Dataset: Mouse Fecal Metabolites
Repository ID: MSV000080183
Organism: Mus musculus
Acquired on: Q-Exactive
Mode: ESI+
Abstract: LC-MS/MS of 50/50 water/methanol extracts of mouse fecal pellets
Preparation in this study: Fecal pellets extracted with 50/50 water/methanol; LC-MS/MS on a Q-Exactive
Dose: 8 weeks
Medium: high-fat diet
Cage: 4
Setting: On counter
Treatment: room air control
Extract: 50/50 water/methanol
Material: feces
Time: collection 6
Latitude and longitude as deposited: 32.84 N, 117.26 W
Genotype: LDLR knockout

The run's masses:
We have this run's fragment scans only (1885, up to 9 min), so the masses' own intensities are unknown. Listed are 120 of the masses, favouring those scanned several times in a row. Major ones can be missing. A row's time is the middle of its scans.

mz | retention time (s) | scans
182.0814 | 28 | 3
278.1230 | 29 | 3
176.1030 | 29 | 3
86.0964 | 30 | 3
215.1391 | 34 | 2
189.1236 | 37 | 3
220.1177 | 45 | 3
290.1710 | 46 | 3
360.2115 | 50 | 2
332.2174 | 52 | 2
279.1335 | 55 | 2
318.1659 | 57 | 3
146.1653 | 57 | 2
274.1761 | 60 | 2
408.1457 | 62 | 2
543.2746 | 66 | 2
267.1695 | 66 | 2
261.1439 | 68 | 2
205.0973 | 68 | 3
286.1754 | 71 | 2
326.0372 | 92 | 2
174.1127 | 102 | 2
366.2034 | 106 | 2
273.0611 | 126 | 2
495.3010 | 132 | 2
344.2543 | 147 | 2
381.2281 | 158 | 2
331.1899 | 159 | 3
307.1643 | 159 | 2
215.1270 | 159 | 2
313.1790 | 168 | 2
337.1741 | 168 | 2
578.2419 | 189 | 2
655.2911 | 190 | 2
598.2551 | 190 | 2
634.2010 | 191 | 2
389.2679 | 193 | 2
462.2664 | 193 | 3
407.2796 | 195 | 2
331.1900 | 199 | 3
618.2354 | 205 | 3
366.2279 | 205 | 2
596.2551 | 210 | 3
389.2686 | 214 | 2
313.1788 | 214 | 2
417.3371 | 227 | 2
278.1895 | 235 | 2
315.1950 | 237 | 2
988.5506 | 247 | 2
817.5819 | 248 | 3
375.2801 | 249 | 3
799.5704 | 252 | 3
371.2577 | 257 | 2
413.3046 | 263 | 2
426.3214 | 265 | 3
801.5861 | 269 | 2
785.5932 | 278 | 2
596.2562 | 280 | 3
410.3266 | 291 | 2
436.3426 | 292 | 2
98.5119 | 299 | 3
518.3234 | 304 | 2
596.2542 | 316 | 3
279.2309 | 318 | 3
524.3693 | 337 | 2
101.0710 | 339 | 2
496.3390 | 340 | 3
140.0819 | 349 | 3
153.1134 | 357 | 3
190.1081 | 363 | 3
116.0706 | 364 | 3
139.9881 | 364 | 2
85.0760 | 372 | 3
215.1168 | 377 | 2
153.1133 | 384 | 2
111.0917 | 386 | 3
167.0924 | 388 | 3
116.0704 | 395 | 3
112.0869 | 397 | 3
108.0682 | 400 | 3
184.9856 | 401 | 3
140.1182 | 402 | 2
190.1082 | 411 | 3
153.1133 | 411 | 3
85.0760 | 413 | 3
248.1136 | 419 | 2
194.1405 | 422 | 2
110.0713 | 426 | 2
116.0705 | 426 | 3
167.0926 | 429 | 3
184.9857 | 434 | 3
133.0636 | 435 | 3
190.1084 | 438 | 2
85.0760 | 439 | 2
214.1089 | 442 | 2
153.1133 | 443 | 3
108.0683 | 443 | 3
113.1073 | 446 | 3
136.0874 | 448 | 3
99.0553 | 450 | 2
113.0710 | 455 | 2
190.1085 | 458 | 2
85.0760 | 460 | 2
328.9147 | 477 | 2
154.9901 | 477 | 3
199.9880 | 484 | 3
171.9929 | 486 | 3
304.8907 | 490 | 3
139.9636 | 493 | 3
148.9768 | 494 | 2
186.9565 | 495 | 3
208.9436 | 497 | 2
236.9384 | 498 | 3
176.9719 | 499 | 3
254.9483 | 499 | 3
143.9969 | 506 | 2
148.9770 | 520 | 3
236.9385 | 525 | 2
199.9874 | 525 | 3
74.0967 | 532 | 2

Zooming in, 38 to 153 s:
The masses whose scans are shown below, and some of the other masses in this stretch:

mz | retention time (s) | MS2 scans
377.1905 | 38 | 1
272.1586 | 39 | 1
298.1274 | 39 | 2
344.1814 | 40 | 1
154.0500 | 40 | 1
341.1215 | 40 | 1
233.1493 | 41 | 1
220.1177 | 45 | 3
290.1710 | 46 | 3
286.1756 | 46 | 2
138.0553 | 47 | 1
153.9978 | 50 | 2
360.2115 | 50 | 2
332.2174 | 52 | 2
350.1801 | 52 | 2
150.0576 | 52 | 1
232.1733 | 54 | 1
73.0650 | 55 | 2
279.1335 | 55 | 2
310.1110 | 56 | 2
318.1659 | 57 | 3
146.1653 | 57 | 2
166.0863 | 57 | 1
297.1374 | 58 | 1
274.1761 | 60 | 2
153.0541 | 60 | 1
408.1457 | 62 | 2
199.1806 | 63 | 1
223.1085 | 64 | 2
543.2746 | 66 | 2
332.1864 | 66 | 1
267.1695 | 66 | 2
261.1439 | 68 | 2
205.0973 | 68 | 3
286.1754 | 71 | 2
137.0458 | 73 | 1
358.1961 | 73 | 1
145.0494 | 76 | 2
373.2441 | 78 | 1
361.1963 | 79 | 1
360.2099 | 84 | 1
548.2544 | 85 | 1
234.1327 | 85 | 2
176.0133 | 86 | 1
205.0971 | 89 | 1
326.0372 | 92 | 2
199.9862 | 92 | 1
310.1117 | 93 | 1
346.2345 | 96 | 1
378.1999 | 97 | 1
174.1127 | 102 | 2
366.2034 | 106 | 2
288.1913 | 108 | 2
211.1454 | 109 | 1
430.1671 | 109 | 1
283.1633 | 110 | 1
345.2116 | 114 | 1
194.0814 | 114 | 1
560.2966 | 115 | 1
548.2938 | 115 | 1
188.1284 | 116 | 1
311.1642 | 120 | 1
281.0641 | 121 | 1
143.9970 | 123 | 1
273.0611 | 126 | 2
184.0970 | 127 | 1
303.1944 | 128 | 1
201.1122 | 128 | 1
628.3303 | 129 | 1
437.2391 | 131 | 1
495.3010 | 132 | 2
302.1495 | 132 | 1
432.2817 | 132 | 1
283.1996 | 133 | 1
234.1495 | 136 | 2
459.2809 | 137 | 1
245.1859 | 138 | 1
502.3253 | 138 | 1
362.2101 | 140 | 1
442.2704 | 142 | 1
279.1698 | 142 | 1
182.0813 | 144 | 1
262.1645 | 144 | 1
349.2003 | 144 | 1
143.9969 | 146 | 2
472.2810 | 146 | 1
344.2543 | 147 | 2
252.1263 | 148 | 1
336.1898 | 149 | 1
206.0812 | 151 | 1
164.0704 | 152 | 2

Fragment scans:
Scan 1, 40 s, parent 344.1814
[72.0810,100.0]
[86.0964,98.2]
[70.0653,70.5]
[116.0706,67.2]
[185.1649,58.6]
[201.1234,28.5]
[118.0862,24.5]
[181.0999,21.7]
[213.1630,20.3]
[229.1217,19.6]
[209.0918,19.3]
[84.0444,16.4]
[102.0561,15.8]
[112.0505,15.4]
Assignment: Tentatively Leu-Asp-Pro, CC(C)CC(N)C(=O)NC(CC(=O)O)C(=O)N1CCCC1C(=O)O or a related isomer (C15H25N3O6, [M+H]+). (p = 0.51).
Peak formulas, by exact mass:
- 70.0653 C4H8N+
- 72.0810 C4H10N+
- 84.0444 C4H6NO+
- 86.0964 C5H12N+
- 112.0505 C4H6N3O+
- 116.0706 C5H10NO2+
- 118.0862 C5H12NO2+
- 185.1649 C10H21N2O+
- 201.1234 C9H17N2O3+
- 209.0918 C10H13N2O3+
- 229.1217 C13H15N3O+•
Candidates for C15H25N3O6 [M+H]+, with the chance of each:
- Leu-Asp-Pro, CC(C)CC(N)C(=O)NC(CC(=O)O)C(=O)N1CCCC1C(=O)O, p=0.17
- Ile-Asp-Pro, CCC(C)C(N)C(=O)NC(CC(=O)O)C(=O)N1CCCC1C(=O)O, p=0.08
- none of these, p=0.75

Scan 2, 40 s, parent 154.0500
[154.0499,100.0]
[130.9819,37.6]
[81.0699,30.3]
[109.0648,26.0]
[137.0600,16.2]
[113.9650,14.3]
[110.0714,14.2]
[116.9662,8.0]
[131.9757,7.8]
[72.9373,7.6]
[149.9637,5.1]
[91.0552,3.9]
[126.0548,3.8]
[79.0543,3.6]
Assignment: Ion formula probably C7H8NO3+. This spectrum alone may not be enough to confirm it. Much of the strong signal is not assigned to this ion.

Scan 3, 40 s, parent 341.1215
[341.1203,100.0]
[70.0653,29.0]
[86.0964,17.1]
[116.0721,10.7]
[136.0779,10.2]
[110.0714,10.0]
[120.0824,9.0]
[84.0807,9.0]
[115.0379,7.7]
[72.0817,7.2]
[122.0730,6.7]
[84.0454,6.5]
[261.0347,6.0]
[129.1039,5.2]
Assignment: Small ions: 86.0964 C5H12N+, 84.0807 C5H10N+, 84.0454 C4H6NO+, 72.0817 C4H10N+, 70.0653 C4H8N+.

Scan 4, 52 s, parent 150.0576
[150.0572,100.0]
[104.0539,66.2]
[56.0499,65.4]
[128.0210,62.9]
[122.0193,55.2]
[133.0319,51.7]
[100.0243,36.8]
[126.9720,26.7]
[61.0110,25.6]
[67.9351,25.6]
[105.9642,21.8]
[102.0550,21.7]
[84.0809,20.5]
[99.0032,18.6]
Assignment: Ion formula C5H12NO2S+; adduct and structure open. A better scan would help confirm this.

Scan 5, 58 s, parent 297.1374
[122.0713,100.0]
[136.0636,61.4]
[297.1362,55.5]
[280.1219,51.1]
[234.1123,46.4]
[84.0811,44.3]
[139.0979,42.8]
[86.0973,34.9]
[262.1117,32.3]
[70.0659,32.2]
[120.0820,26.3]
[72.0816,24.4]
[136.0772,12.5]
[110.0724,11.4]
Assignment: Small ions: 86.0973 C5H12N+, 84.0811 C5H10N+, 72.0816 C4H10N+, 70.0659 C4H8N+.

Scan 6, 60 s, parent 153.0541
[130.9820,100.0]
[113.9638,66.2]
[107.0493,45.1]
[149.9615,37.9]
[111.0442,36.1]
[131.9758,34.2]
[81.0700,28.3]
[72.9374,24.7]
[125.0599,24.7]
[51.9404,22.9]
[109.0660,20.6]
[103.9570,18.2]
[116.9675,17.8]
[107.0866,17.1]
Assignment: Losses from the precursor: CO to 125.0599, C2H2O to 111.0442, CH2O2 to 107.0493. Small ions: 125.0599 C7H9O2+, 111.0442 C6H7O2+, 81.0700 C6H9+.

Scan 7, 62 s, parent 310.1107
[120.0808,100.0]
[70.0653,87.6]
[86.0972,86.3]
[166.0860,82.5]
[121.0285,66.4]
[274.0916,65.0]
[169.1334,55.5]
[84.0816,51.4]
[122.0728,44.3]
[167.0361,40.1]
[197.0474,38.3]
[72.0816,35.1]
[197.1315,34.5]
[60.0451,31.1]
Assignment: [M+H]+ of C11H19NO9; probably N-acetylneuraminate, CC(=O)NC1C(O)CC(O)(C(=O)O)OC1C(O)C(O)CO or a near isomer. (p = 0.83). Likely class: Organooxygen compounds.
Peak formulas, by exact mass:
- 60.0451 C2H6NO+
- 70.0653 C4H8N+
- 72.0816 C4H10N+
- 84.0816 C5H10N+
- 86.0972 C5H12N+
- 120.0808 C8H10N+
- 121.0285 C7H5O2+
- 122.0728 C8H10O+•
- 166.0860 C9H12NO2+
- 274.0916 C11H16NO7+ (loss of 2 H2O)
Candidates for C11H19NO9 [M+H]+, with the chance of each:
- N-acetylneuraminate, CC(=O)NC1C(O)CC(O)(C(=O)O)OC1C(O)C(O)CO, p=0.42
- Aceneuramic acid, CC(=O)NC(C(O)CC(=O)C(=O)O)C(O)C(O)C(O)CO, p=0.17
- CC(=O)NC(C(O)C(O)CO)C1OC(O)(C(=O)O)CC1O, p=0.08
- CC(=O)NC1C(O)CC2(OC1C(O)C(O)CO)OC2(O)O, p=0.07
- CC(=O)NC1C(C(=O)O)OC(C(O)C(O)CO)C(O)C1O, p=0.04
- none of these, p=0.22

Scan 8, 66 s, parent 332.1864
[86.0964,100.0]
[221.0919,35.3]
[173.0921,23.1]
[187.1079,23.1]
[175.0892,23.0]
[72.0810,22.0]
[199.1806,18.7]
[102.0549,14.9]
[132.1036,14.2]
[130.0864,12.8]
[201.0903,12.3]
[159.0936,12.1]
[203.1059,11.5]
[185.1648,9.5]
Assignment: Small ions: 102.0549 C4H8NO2+, 86.0964 C5H12N+, 72.0810 C4H10N+.

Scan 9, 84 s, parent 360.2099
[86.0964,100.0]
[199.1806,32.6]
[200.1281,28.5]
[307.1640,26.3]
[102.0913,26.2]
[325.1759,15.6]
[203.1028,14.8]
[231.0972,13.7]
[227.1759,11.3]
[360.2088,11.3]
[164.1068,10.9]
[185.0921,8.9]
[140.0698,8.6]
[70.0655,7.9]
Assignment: Tentatively Leu-Leu-Asp, CC(C)CC(N)C(=O)NC(CC(C)C)C(=O)NC(CC(=O)O)C(=O)O or a related isomer (C16H29N3O6, [M+H]+). (p = 0.51).
Peak formulas, by exact mass:
- 70.0655 C4H8N+
- 86.0964 C5H12N+
- 102.0913 C5H12NO+
- 140.0698 C7H10NO2+
- 164.1068 C10H14NO+
- 185.0921 C8H13N2O3+
- 199.1806 C11H23N2O+
- 200.1281 C10H18NO3+
- 203.1028 C8H15N2O4+
- 227.1759 C12H23N2O2+
- 231.0972 C9H15N2O5+
- 307.1640 C16H23N2O4+ (loss of 2 H2O + NH3)
- 325.1759 C16H25N2O5+ (loss of H2O + NH3)
- 360.2088 C16H30N3O6+ precursor
Candidates for C16H29N3O6 [M+H]+, with the chance of each:
- Leu-Leu-Asp, CC(C)CC(N)C(=O)NC(CC(C)C)C(=O)NC(CC(=O)O)C(=O)O, p=0.30
- Leu-Ile-Asp, CCC(C)C(NC(=O)C(N)CC(C)C)C(=O)NC(CC(=O)O)C(=O)O, p=0.07
- Ile-Leu-Asp, CCC(C)C(N)C(=O)NC(CC(C)C)C(=O)NC(CC(=O)O)C(=O)O, p=0.05
- Ile-Ile-Asp, CCC(C)C(N)C(=O)NC(C(=O)NC(CC(=O)O)C(=O)O)C(C)CC, p=0.05
- none of these, p=0.53

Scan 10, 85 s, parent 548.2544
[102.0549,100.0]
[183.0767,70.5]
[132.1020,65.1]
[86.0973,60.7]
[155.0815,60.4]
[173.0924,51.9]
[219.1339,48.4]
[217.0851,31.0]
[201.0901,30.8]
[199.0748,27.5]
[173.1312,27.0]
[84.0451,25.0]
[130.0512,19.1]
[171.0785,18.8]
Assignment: Likely formula C22H37N5O11 ([M+H]+, ion C22H38N5O11+). (p = 0.90).
Peak formulas, by exact mass:
- 84.0451 C4H6NO+
- 86.0973 C5H12N+
- 102.0549 C4H8NO2+
- 132.1020 C6H14NO2+
- 155.0815 C7H11N2O2+
- 171.0785 C10H9N3+•
- 173.0924 C7H13N2O3+
- 183.0767 C8H11N2O3+
- 199.0748 C13H11O2+
- 201.0901 C13H13O2+
- 217.0851 C13H13O3+
- 219.1339 C9H19N2O4+

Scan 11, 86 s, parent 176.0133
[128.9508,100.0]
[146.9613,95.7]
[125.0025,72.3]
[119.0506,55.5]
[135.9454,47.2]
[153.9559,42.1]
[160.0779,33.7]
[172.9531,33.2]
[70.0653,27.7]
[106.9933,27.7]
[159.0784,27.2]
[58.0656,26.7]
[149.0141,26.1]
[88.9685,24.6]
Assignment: Likely metal adduct ion. (p = 0.62)

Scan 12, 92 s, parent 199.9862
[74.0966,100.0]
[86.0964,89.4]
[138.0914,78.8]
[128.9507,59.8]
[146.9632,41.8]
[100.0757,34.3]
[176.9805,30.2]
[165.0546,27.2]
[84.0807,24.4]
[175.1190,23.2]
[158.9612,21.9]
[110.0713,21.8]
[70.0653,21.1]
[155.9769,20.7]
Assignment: Likely inorganic or metal-containing ion. A better scan would help confirm this. (p = 0.78)

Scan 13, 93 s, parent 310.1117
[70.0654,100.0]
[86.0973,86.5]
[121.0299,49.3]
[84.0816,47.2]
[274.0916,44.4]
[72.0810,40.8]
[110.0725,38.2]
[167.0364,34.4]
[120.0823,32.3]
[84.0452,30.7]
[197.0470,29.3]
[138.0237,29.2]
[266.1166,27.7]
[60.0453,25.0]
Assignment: Likely formula C11H19NO9 ([M+H]+, ion C11H20NO9+). A better scan would help confirm this. (p = 0.90).
Peak formulas, by exact mass:
- 60.0453 C2H6NO+
- 70.0654 C4H8N+
- 72.0810 C4H10N+
- 84.0452 C4H6NO+
- 84.0816 C5H10N+
- 86.0973 C5H12N+
- 274.0916 C11H16NO7+ (loss of 2 H2O)
Candidates for C11H19NO9 [M+H]+, with the chance of each:
- N-acetylneuraminate, CC(=O)NC1C(O)CC(O)(C(=O)O)OC1C(O)C(O)CO, p=0.25
- Aceneuramic acid, CC(=O)NC(C(O)CC(=O)C(=O)O)C(O)C(O)C(O)CO, p=0.10
- CC(=O)NC1C(O)CC2(OC1C(O)C(O)CO)OC2(O)O, p=0.05
- CC(=O)NC(C(O)C(O)CO)C1OC(O)(C(=O)O)CC1O, p=0.04
- CC(=O)NC1C(C(=O)O)OC(C(O)C(O)CO)C(O)C1O, p=0.03
- none of these, p=0.53

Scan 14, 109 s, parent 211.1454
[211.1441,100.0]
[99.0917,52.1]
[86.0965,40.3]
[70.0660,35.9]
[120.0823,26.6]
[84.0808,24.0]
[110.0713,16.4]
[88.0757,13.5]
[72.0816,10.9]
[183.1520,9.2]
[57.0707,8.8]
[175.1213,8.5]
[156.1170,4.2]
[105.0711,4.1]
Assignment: Likely formula C11H18N2O2 ([M+H]+, ion C11H19N2O2+). (p = 0.72).
Peak formulas, by exact mass:
- 57.0707 C4H9+
- 70.0660 C4H8N+
- 72.0816 C4H10N+
- 84.0808 C5H10N+
- 86.0965 C5H12N+
- 88.0757 C4H10NO+
- 99.0917 C5H11N2+
- 211.1441 C11H19N2O2+ precursor

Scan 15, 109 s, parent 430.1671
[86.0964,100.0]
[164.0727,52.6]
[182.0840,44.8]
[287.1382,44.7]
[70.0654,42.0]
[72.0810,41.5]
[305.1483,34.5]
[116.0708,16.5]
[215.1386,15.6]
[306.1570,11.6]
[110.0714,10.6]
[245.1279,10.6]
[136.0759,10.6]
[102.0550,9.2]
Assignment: Small ions: 136.0759 C8H10NO+, 116.0708 C5H10NO2+, 102.0550 C4H8NO2+, 86.0964 C5H12N+, 72.0810 C4H10N+, 70.0654 C4H8N+.

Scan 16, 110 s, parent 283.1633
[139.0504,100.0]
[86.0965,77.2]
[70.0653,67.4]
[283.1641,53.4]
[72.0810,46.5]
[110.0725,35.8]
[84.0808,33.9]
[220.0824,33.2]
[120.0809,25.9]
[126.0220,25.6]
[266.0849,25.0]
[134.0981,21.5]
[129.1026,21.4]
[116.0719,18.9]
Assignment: Ion formula probably C14H23N2O4+. Another ion of the same compound would help confirm this. (p = 0.74).
Peak formulas, by exact mass:
- 70.0653 C4H8N+
- 72.0810 C4H10N+
- 84.0808 C5H10N+
- 86.0965 C5H12N+
- 120.0809 C8H10N+
- 129.1026 C6H13N2O+
- 139.0504 C6H7N2O2+
- 283.1641 C14H23N2O4+ precursor

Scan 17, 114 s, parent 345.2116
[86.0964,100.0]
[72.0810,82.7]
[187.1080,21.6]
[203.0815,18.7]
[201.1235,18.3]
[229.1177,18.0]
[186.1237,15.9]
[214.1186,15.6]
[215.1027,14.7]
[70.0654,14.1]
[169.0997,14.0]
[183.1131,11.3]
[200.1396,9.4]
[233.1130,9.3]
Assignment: Likely formula C15H28N4O5 ([M+H]+, ion C15H29N4O5+). (p = 0.98).
Peak formulas, by exact mass:
- 70.0654 C4H8N+
- 72.0810 C4H10N+
- 86.0964 C5H12N+
- 183.1131 C9H15N2O2+
- 186.1237 C8H16N3O2+
- 187.1080 C8H15N2O3+
- 200.1396 C9H18N3O2+
- 201.1235 C9H17N2O3+
- 214.1186 C9H16N3O3+
- 215.1027 C9H15N2O4+
- 229.1177 C10H17N2O4+
- 233.1130 C9H17N2O5+

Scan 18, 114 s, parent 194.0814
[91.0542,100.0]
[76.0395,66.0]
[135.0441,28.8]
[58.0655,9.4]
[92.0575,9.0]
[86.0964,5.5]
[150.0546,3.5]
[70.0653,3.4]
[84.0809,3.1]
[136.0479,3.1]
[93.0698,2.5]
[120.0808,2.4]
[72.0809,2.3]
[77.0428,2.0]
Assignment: Best structure, with high confidence: Phenylacetylglycine, O=C(O)CNC(=O)Cc1ccccc1 (C10H11NO3, [M+H]+). (p = 0.92). Likely class: Carboxylic acids and derivatives.
Peak formulas, by exact mass:
- 58.0655 C3H8N+
- 76.0395 C2H6NO2+
- 91.0542 C7H7+ benzyl/tropylium
- 135.0441 C8H7O2+ (loss of C2H5NO)
Candidates for C10H11NO3 [M+H]+, with the chance of each:
- Phenylacetylglycine, O=C(O)CNC(=O)Cc1ccccc1, p=0.92
- none of these, p=0.08

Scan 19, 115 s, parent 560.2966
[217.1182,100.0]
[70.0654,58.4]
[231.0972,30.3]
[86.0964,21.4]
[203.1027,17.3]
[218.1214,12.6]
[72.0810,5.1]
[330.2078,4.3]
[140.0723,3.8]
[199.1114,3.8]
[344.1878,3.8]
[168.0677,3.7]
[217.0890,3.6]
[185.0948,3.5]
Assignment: Likely formula C24H41N5O10 ([M+H]+, ion C24H42N5O10+). (p = 0.98). Likely class: Polypeptides.
Peak formulas, by exact mass:
- 70.0654 C4H8N+
- 72.0810 C4H10N+
- 86.0964 C5H12N+
- 203.1027 C8H15N2O4+
- 217.1182 C9H17N2O4+
- 231.0972 C9H15N2O5+
- 330.2078 C20H28NO3+
Candidates for C24H41N5O10 [M+H]+, with the chance of each:
- CCC(C)C(NC(=O)C(CCC(=O)O)NC(=O)C(N)C(C)O)C(=O)N1CCCC1C(=O)NC(C(=O)O)C(C)O (in silico), p=0.20
- none of these, p=0.80

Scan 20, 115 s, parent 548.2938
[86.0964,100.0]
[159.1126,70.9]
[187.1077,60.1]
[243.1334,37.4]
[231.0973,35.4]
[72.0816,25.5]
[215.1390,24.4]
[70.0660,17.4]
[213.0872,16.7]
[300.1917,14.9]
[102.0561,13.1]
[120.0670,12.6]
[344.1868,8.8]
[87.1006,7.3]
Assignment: Likely formula C23H41N5O10 ([M+H]+, ion C23H42N5O10+). (p = 0.93). Likely class: Carboxylic acids and derivatives.
Peak formulas, by exact mass:
- 70.0660 C4H8N+
- 72.0816 C4H10N+
- 86.0964 C5H12N+
- 159.1126 C7H15N2O2+
- 187.1077 C8H15N2O3+
- 213.0872 C9H13N2O4+
- 215.1390 C10H19N2O3+
- 231.0973 C9H15N2O5+
- 243.1334 C11H19N2O4+
- 300.1917 C14H26N3O4+
- 344.1868 C20H26NO4+
Candidates for C23H41N5O10 [M+H]+, with the chance of each:
- CC(C)CC(NC(=O)C(NC(=O)C(N)CO)C(C)C)C(=O)NC(CCC(=O)O)C(=O)NC(C(=O)O)C(C)O (in silico), p=0.14
- none of these, p=0.86

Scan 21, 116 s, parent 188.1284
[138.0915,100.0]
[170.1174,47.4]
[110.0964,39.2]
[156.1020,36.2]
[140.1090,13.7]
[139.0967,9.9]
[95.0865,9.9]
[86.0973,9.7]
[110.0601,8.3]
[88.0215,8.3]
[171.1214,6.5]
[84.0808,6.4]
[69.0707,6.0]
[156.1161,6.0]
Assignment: Likely formula C9H17NO3 ([M+H]+, ion C9H18NO3+). (p = 0.97).
Peak formulas, by exact mass:
- 69.0707 C5H9+
- 84.0808 C5H10N+
- 86.0973 C5H12N+
- 95.0865 C7H11+ (loss of C2H7NO3)
- 110.0601 C6H8NO+
- 110.0964 C7H12N+ (loss of C2H6O3)
- 138.0915 C8H12NO+
- 156.1020 C8H14NO2+ (loss of CH4O)
- 170.1174 C9H16NO2+ (loss of H2O)

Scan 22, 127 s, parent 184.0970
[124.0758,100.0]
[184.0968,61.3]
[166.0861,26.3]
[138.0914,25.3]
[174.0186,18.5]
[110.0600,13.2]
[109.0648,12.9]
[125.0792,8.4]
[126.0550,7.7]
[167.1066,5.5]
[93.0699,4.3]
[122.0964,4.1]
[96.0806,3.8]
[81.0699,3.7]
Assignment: Likely formula C9H13NO3 ([M+H]+, ion C9H14NO3+). (p = 0.88).
Peak formulas, by exact mass:
- 93.0699 C7H9+ (loss of C2H5NO3)
- 109.0648 C7H9O+ (loss of C2H5NO2)
- 110.0600 C6H8NO+ (loss of C3H6O2)
- 122.0964 C8H12N+ (loss of CH2O3)
- 124.0758 C7H10NO+ (loss of C2H4O2)
- 126.0550 C6H8NO2+ (loss of C3H6O)
- 138.0914 C8H12NO+ (loss of CH2O2)
- 166.0861 C9H12NO2+ (loss of H2O)
- 184.0968 C9H14NO3+ precursor
Candidates for C9H13NO3 [M+H]+, with the chance of each:
- CC1(C)OC(=O)C2C(=O)NCCC21, p=0.07
- O=C(O)CC12CCCN1C(=O)CC2 (in silico), p=0.04
- none of these, p=0.89

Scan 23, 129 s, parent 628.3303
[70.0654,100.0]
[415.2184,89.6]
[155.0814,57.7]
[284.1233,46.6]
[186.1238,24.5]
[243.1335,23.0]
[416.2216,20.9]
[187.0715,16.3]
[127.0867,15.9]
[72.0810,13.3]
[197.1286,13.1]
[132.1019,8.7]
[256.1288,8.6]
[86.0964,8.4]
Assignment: Likely formula C27H45N7O10 ([M+H]+, ion C27H46N7O10+). (p = 0.93). Likely class: Carboxylic acids and derivatives.
Peak formulas, by exact mass:
- 70.0654 C4H8N+
- 72.0810 C4H10N+
- 86.0964 C5H12N+
- 127.0867 C6H11N2O+
- 132.1019 C6H14NO2+
- 155.0814 C7H11N2O2+
- 186.1238 C8H16N3O2+
- 187.0715 C7H11N2O4+
- 197.1286 C10H17N2O2+
- 243.1335 C11H19N2O4+
- 256.1288 C11H18N3O4+
- 284.1233 C12H18N3O5+
- 415.2184 C18H31N4O7+

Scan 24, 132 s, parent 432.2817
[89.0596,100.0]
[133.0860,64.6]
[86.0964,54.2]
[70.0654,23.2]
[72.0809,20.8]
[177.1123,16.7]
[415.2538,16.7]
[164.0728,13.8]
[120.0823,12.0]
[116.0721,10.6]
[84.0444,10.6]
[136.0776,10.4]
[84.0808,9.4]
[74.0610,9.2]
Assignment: Ion formula C18H42NO10+; adduct and structure open. (p = 1.00). Likely class: Organooxygen compounds.
Peak formulas, by exact mass:
- 89.0596 C4H9O2+
- 133.0860 C6H13O3+
- 177.1123 C8H17O4+
- 415.2538 C18H39O10+ (loss of NH3)

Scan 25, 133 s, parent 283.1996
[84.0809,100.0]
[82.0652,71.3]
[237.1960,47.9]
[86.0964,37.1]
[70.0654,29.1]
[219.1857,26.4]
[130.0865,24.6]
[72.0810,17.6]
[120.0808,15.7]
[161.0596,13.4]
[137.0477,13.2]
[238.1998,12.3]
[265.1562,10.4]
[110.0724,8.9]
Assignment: Ion formula C15H27N2O3+; adduct and structure open. (p = 0.99). Likely class: Carboxylic acids and derivatives.
Peak formulas, by exact mass:
- 70.0654 C4H8N+
- 72.0810 C4H10N+
- 82.0652 C5H8N+
- 84.0809 C5H10N+
- 86.0964 C5H12N+
- 120.0808 C8H10N+
- 130.0865 C6H12NO2+
- 137.0477 C7H7NO2+•
- 219.1857 C14H23N2+ (loss of CH2O2 + H2O)
- 237.1960 C14H25N2O+ (loss of CH2O2)

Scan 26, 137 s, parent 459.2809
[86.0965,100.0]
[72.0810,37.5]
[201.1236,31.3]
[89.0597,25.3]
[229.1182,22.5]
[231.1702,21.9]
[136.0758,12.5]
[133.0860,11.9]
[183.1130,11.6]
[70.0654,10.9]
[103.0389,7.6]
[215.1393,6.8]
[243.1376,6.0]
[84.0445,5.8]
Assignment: Likely formula C21H38N4O7 ([M+H]+, ion C21H39N4O7+). (p = 1.00). Likely class: Polypeptides.
Peak formulas, by exact mass:
- 70.0654 C4H8N+
- 72.0810 C4H10N+
- 84.0445 C4H6NO+
- 86.0965 C5H12N+
- 89.0597 C4H9O2+
- 103.0389 C4H7O3+
- 133.0860 C6H13O3+
- 136.0758 C8H10NO+
- 183.1130 C9H15N2O2+
- 201.1236 C9H17N2O3+
- 215.1393 C10H19N2O3+
- 229.1182 C10H17N2O4+
- 231.1702 C11H23N2O3+
- 243.1376 C16H19O2+
Candidates for C21H38N4O7 [M+H]+, with the chance of each:
- CC(C)CC(NC(=O)C(NC(=O)C(N)CCC(=O)O)C(C)C)C(=O)NC(C(=O)O)C(C)C (in silico), p=0.16
- none of these, p=0.84

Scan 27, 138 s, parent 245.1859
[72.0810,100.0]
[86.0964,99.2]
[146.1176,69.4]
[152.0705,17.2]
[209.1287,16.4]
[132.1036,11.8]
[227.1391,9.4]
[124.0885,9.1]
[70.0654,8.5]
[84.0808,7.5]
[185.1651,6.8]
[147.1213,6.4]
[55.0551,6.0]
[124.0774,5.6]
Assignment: Likely formula C12H24N2O3 ([M+H]+, ion C12H25N2O3+). (p = 0.97). Likely class: Carboxylic acids and derivatives.
Peak formulas, by exact mass:
- 55.0551 C4H7+
- 70.0654 C4H8N+
- 72.0810 C4H10N+
- 84.0808 C5H10N+
- 86.0964 C5H12N+
- 146.1176 C7H16NO2+ (loss of C5H9NO)
- 185.1651 C10H21N2O+ (loss of C2H4O2)

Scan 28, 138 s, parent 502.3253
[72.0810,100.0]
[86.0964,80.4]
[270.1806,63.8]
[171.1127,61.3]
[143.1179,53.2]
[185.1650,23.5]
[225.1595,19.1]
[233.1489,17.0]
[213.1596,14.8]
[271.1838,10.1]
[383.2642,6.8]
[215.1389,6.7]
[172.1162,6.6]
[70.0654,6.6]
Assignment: Likely formula C23H43N5O7 ([M+H]+, ion C23H44N5O7+). (p = 0.99). Likely class: Carboxylic acids and derivatives.
Peak formulas, by exact mass:
- 70.0654 C4H8N+
- 72.0810 C4H10N+
- 86.0964 C5H12N+
- 143.1179 C7H15N2O+
- 171.1127 C8H15N2O2+
- 185.1650 C10H21N2O+
- 213.1596 C11H21N2O2+
- 215.1389 C10H19N2O3+
- 225.1595 C12H21N2O2+
- 233.1489 C10H21N2O4+
- 270.1806 C13H24N3O3+
- 383.2642 C19H35N4O4+

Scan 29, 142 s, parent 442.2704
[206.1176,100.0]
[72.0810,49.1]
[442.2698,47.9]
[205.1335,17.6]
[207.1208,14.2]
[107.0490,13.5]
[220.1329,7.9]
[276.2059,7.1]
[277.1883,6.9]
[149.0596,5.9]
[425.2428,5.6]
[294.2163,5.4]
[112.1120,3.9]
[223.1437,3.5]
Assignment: Likely formula C25H35N3O4 ([M+H]+, ion C25H36N3O4+). (p = 0.96). Likely class: Phenols.
Peak formulas, by exact mass:
- 72.0810 C4H10N+
- 107.0490 C7H7O+
- 149.0596 C9H9O2+
- 205.1335 C12H17N2O+
- 206.1176 C12H16NO2+
- 220.1329 C13H18NO2+
- 276.2059 C16H26N3O+
- 294.2163 C16H28N3O2+
- 425.2428 C25H33N2O4+ (loss of NH3)
- 442.2698 C25H36N3O4+ precursor
Candidates for C25H35N3O4 [M+H]+, with the chance of each:
- NCCCCN(CCCNC(=O)CCc1ccc(O)cc1)C(=O)CCc1ccc(O)cc1 (in silico), p=0.17
- O=C(CCc1ccc(O)cc1)NCCCCNCCCNC(=O)CCc1ccc(O)cc1 (in silico), p=0.03
- none of these, p=0.80

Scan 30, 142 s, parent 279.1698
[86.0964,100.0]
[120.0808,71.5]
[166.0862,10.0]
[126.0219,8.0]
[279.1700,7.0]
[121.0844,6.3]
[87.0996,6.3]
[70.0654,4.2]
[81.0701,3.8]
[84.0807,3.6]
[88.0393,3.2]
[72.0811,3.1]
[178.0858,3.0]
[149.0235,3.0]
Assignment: Level 2: H-Leu-Phe-OH | C15H22N2O3 | [M+H]+ | CC(C)CC(N)C(=O)NC(Cc1ccccc1)C(=O)O No standard was run, so an isomer is possible. Class: Carboxylic acids and derivatives.
Peak formulas, by exact mass:
- 70.0654 C4H8N+
- 72.0811 C4H10N+
- 81.0701 C6H9+
- 84.0807 C5H10N+
- 86.0964 C5H12N+
- 88.0393 C3H6NO2+
- 120.0808 C8H10N+
- 149.0235 C8H5O3+
- 166.0862 C9H12NO2+
- 279.1700 C15H23N2O3+ precursor

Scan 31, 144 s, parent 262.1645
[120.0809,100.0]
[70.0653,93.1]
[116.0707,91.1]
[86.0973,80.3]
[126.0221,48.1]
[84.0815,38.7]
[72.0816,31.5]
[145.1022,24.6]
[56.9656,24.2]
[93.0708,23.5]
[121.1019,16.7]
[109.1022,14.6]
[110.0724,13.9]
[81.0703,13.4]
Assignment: Ion formula C12H24NO5+; adduct and structure open. (p = 0.96). Likely class: Carboxylic acids and derivatives.
Peak formulas, by exact mass:
- 70.0653 C4H8N+
- 72.0816 C4H10N+
- 81.0703 C6H9+
- 84.0815 C5H10N+
- 86.0973 C5H12N+
- 93.0708 C7H9+
- 109.1022 C8H13+
- 116.0707 C5H10NO2+
- 120.0809 C8H10N+
- 121.1019 C9H13+

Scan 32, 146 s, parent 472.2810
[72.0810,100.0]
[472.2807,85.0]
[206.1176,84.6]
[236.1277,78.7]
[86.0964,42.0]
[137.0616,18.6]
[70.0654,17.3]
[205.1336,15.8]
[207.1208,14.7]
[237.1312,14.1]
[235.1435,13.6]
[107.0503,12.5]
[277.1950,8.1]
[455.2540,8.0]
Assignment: Likely formula C26H37N3O5 ([M+H]+, ion C26H38N3O5+). (p = 0.93). Likely class: Phenols.
Peak formulas, by exact mass:
- 70.0654 C4H8N+
- 72.0810 C4H10N+
- 86.0964 C5H12N+
- 205.1336 C12H17N2O+
- 206.1176 C12H16NO2+
- 235.1435 C13H19N2O2+
- 236.1277 C13H18NO3+
- 277.1950 C21H25+
- 455.2540 C26H35N2O5+ (loss of NH3)
- 472.2807 C26H38N3O5+ precursor
Candidates for C26H37N3O5 [M+H]+, with the chance of each:
- COc1cc(CCC(=O)NCCCN(CCCCN)C(=O)CCc2ccc(O)cc2)ccc1O (in silico), p=0.12
- COc1cc(CCC(=O)N(CCCCN)CCCNC(=O)CCc2ccc(O)cc2)ccc1O (in silico), p=0.05
- none of these, p=0.83

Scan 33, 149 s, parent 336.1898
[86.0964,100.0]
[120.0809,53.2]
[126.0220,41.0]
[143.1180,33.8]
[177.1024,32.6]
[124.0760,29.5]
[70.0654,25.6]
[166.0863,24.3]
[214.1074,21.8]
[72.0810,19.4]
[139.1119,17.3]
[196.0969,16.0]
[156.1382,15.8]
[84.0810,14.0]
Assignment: Likely formula C17H25N3O4 ([M+H]+, ion C17H26N3O4+). (p = 0.91).
Peak formulas, by exact mass:
- 70.0654 C4H8N+
- 72.0810 C4H10N+
- 84.0810 C5H10N+
- 86.0964 C5H12N+
- 120.0809 C8H10N+
- 124.0760 C7H10NO+
- 139.1119 C9H15O+
- 143.1180 C7H15N2O+
- 156.1382 C9H18NO+
- 166.0863 C9H12NO2+
- 177.1024 C10H13N2O+
- 196.0969 C10H14NO3+
- 214.1074 C10H16NO4+
Candidates for C17H25N3O4 [M+H]+, with the chance of each:
- Gly-Leu-Phe, CC(C)CC(NC(=O)CN)C(=O)NC(Cc1ccccc1)C(=O)O, p=0.11
- Gly-Ile-Phe, CCC(C)C(NC(=O)CN)C(=O)NC(Cc1ccccc1)C(=O)O, p=0.04
- none of these, p=0.85

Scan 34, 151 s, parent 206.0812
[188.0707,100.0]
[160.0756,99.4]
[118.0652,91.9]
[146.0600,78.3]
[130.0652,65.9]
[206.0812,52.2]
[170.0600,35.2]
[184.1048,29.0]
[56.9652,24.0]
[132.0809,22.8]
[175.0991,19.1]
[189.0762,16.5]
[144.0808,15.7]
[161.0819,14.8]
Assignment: Tentative: Indolelactic acid (C11H11NO3, [M+H]+), O=C(O)C(O)Cc1c[nH]c2ccccc12, or a close isomer. Compound class: Organoheterocyclic compounds / Indoles and derivatives.
Peak formulas, by exact mass:
- 118.0652 C8H8N+ (loss of C3H4O3)
- 130.0652 C9H8N+ (loss of C2H4O3)
- 132.0809 C9H10N+ (loss of C2H2O3)
- 144.0808 C10H10N+ (loss of CH2O3)
- 146.0600 C9H8NO+ (loss of C2H4O2)
- 160.0756 C10H10NO+ (loss of CH2O2)
- 170.0600 C11H8NO+ (loss of 2 H2O)
- 188.0707 C11H10NO2+ (loss of H2O)
- 206.0812 C11H12NO3+ precursor

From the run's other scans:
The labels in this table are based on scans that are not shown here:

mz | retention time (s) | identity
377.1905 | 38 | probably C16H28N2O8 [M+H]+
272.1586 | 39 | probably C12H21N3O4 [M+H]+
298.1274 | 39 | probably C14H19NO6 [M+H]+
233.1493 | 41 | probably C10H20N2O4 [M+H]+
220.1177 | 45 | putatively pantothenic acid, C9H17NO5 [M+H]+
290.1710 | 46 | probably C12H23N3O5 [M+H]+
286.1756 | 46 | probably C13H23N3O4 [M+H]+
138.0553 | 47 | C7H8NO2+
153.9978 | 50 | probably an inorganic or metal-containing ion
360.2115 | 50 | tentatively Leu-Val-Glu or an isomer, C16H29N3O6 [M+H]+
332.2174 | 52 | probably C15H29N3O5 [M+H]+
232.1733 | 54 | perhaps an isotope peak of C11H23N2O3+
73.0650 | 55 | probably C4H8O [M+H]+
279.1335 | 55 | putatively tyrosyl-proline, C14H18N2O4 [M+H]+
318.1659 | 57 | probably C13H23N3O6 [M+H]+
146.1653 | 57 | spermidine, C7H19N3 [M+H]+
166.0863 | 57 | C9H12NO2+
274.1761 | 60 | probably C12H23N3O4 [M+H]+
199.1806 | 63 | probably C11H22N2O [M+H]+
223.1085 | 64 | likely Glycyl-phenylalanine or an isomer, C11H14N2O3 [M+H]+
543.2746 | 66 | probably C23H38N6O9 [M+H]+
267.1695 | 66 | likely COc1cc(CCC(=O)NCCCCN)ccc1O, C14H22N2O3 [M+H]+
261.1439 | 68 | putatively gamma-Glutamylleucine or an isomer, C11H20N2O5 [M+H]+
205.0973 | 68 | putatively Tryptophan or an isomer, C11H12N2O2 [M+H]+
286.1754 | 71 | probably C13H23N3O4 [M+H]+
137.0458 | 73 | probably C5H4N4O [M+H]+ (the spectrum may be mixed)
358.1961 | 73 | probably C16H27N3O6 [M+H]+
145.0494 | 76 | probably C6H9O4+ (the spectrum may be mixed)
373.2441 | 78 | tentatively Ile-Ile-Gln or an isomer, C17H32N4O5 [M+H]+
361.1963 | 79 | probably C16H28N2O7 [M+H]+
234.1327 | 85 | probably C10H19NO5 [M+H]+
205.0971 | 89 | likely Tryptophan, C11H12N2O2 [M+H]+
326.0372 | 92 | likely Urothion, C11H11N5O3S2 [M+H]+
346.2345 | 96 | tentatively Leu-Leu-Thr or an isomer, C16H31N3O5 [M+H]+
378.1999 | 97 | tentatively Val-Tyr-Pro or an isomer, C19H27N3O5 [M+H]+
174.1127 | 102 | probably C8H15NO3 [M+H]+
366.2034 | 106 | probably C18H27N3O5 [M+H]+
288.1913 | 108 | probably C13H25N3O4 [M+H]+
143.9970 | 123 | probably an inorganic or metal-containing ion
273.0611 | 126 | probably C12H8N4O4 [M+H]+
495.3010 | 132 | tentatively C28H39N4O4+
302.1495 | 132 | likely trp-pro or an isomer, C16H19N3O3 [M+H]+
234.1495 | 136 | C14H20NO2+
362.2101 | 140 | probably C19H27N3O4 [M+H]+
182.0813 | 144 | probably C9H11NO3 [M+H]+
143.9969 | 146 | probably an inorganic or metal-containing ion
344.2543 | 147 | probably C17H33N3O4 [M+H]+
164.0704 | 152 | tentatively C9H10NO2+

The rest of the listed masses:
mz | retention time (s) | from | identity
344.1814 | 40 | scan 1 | tentatively Leu-Asp-Pro or an isomer, C15H25N3O6 [M+H]+
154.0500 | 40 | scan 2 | tentatively C7H8NO3+ (the spectrum may be mixed)
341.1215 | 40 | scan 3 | unknown
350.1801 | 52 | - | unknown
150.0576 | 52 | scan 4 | probably C5H12NO2S+
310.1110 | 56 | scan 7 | likely N-acetylneuraminate or an isomer, C11H19NO9 [M+H]+
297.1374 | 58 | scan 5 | unknown
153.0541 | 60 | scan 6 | unknown
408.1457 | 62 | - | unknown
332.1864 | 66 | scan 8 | unknown
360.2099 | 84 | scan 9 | tentatively Leu-Leu-Asp or an isomer, C16H29N3O6 [M+H]+
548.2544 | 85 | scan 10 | probably C22H37N5O11 [M+H]+
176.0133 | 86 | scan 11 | probably a metal adduct ion
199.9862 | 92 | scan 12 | probably an inorganic or metal-containing ion
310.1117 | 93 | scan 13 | probably C11H19NO9 [M+H]+
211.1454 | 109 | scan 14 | probably C11H18N2O2 [M+H]+
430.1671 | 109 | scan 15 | unknown
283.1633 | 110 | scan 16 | tentatively C14H23N2O4+
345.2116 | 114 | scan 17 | probably C15H28N4O5 [M+H]+
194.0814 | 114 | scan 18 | Phenylacetylglycine, C10H11NO3 [M+H]+
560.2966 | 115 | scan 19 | probably C24H41N5O10 [M+H]+
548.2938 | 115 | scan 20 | probably C23H41N5O10 [M+H]+
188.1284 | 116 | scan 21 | probably C9H17NO3 [M+H]+
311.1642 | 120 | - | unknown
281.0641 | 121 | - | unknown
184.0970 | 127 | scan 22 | probably C9H13NO3 [M+H]+
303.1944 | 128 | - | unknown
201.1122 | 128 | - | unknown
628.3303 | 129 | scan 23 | probably C27H45N7O10 [M+H]+
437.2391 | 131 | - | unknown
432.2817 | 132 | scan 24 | C18H42NO10+
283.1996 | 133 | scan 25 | C15H27N2O3+
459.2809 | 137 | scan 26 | probably C21H38N4O7 [M+H]+
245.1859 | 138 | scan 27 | probably C12H24N2O3 [M+H]+
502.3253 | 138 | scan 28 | probably C23H43N5O7 [M+H]+
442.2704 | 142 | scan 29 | probably C25H35N3O4 [M+H]+
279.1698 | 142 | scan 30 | putatively H-Leu-Phe-OH or an isomer, C15H22N2O3 [M+H]+
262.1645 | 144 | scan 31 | C12H24NO5+
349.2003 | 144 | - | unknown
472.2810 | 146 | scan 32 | probably C26H37N3O5 [M+H]+
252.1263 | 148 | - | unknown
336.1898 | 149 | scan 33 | probably C17H25N3O4 [M+H]+
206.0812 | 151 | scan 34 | tentatively Indolelactic acid or an isomer, C11H11NO3 [M+H]+